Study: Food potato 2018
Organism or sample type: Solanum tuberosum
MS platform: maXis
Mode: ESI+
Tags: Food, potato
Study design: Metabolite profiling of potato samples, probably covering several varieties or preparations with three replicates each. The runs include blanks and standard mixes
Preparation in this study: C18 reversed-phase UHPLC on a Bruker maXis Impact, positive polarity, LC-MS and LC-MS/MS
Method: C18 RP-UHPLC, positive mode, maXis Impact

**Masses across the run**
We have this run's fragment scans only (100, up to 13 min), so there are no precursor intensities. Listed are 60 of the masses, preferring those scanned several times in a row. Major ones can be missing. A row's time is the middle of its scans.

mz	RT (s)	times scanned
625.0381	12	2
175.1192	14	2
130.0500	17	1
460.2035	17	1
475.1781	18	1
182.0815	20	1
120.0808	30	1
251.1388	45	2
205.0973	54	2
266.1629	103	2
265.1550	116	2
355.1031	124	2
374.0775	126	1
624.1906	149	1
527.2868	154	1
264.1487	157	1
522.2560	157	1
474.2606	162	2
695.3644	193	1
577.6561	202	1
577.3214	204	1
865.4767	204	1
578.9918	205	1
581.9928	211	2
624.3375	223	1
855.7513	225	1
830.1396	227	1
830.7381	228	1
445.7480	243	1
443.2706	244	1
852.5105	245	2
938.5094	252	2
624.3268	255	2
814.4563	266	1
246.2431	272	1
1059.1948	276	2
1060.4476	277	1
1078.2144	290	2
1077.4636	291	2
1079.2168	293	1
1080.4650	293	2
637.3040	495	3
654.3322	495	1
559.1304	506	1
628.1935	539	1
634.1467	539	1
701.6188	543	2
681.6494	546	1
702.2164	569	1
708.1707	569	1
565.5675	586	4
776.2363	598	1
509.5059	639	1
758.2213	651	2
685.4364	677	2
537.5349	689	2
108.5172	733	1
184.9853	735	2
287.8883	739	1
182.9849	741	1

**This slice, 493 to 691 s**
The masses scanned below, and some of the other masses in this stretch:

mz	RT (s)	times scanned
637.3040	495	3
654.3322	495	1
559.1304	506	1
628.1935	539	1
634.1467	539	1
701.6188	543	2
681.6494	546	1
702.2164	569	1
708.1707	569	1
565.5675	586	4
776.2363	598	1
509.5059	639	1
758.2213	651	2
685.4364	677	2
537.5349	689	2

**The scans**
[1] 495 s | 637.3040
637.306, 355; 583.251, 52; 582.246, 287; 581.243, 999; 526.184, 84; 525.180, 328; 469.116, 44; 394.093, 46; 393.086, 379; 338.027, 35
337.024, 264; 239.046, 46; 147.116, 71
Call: Tentative composition C33H51O8P2+.
Peak assignments:
147.116 C11H15+
393.086 C15H23O8P2+
469.116 C21H27O8P2+
525.180 C25H35O8P2+
581.243 C29H43O8P2+
637.306 C33H51O8P2+ precursor

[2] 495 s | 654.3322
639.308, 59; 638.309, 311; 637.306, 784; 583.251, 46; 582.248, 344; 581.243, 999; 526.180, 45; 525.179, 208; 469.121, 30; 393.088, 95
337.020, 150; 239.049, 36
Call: Tentative composition C33H54NO8P2+. The call may need more than this one scan.
Structure candidates for C33H50O8P2 [M+NH4]+, most likely first:
CC(C)(C)c1ccc(OP2(=O)OCC3(CO2)COP(=O)(Oc2ccc(C(C)(C)C)cc2C(C)(C)C)OC3)c(C(C)(C)C)c1 (0.30)
something else (0.70)
Peak assignments:
525.179 C25H35O8P2+
581.243 C29H43O8P2+
637.306 C33H51O8P2+

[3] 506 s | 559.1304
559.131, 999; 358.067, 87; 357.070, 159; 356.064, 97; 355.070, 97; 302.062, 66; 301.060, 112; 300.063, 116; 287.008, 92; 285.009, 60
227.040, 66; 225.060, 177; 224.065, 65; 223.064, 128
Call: Reads as siloxane background ion. This scan alone may not settle the call.

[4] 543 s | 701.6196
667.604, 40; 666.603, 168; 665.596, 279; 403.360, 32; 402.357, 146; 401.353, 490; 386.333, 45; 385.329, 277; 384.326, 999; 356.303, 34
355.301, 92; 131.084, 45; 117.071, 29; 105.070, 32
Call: Tentative composition C44H81N2O4+. Likely class: Fatty Acyls.
Structure candidates for C44H80N2O4 [M+H]+, most likely first:
CCCCCCC(O)CCCCCCCCCCC(=O)NCc1cccc(CNC(=O)CCCCCCCCCCC(O)CCCCCC)c1 (0.28)
CCCCCCC(O)CCCCCCCCCCC(=O)NCc1ccc(CNC(=O)CCCCCCCCCCC(O)CCCCCC)cc1 (0.17)
CCCCCCCC(O)CCCCCCCCCC(=O)NCc1cccc(CNC(=O)CCCCCCCCCC(O)CCCCCCC)c1 (0.03)
something else (0.52)
Peak assignments:
131.084 C10H11+
355.301 C25H39O+
384.326 C26H42NO+
401.353 C26H45N2O+
665.596 C44H77N2O2+

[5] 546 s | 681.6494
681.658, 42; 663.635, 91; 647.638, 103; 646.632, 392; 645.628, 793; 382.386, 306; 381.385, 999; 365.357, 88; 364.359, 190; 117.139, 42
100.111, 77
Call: [M+H]+ of C42H84N2O4; a weak lead is CCCCCCC(O)CCCCCCCCCCC(=O)NCCCCCCNC(=O)CCCCCCCCCCC(O)CCCCCC or something close to it. Likely class: Fatty Acyls.
Peak assignments:
100.111 C6H14N+
117.139 C6H17N2+
364.359 C24H46NO+
381.385 C24H49N2O+
645.628 C42H81N2O2+
663.635 C42H83N2O3+

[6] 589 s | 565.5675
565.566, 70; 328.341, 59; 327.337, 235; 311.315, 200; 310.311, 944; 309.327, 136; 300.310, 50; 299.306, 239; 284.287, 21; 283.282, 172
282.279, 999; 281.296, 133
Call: Likely N-[2-(hexadecanoylamino)ethyl]octadecanamide, CCCCCCCCCCCCCCCCCC(=O)NCCNC(=O)CCCCCCCCCCCCCCC or a close isomer (C36H72N2O2, [M+H]+).
Peak assignments:
281.296 C18H37N2+
282.279 C18H36NO+
299.306 C18H39N2O+
309.327 C20H41N2+
310.311 C20H40NO+
327.337 C20H43N2O+
565.566 C36H73N2O2+ precursor

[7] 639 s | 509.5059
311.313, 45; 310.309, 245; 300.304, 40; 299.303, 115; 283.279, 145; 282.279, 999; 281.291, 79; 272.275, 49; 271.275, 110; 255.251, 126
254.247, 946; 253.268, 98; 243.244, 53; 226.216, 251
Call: [M+H]+ of C32H64N2O2; a weak lead is N-[2-(tetradecanoylamino)ethyl]hexadecanamide, CCCCCCCCCCCCCCCC(=O)NCCNC(=O)CCCCCCCCCCCCC or something close to it. Likely class: Fatty Acyls.
Peak assignments:
226.216 C14H28NO+
243.244 C14H31N2O+
254.247 C16H32NO+
271.275 C16H35N2O+
282.279 C18H36NO+
299.303 C18H39N2O+
310.309 C20H40NO+

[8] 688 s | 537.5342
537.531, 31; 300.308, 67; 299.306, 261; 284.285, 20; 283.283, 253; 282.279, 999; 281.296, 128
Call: [M+H]+ of C34H68N2O2; a weak lead is N-[2-(hexadecanoylamino)ethyl]hexadecanamide, CCCCCCCCCCCCCCCC(=O)NCCNC(=O)CCCCCCCCCCCCCCC or something close to it. Likely class: Fatty Acyls.
Peak assignments:
281.296 C18H37N2+
282.279 C18H36NO+
299.306 C18H39N2O+
537.531 C34H69N2O2+ precursor

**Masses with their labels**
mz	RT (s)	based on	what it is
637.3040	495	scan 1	tentatively C33H51O8P2+
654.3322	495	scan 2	tentatively C33H54NO8P2+
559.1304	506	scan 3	probably a siloxane background ion
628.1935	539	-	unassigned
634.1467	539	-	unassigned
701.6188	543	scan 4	tentatively C44H81N2O4+
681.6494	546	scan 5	tentatively CCCCCCC(O)CCCCCCCCCCC(=O)NCCCCCCNC(=O)CCCCCCCCCCC(O)CCCCCC or an isomer, C42H84N2O4 [M+H]+, usually a lab contaminant
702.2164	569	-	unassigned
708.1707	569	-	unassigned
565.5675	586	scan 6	likely N-[2-(hexadecanoylamino)ethyl]octadecanamide or an isomer, C36H72N2O2 [M+H]+, usually a lab contaminant
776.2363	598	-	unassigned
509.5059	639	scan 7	tentatively N-[2-(tetradecanoylamino)ethyl]hexadecanamide or an isomer, C32H64N2O2 [M+H]+, usually a lab contaminant
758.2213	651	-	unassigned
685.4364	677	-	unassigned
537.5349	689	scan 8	tentatively N-[2-(hexadecanoylamino)ethyl]hexadecanamide or an isomer, C34H68N2O2 [M+H]+, usually a lab contaminant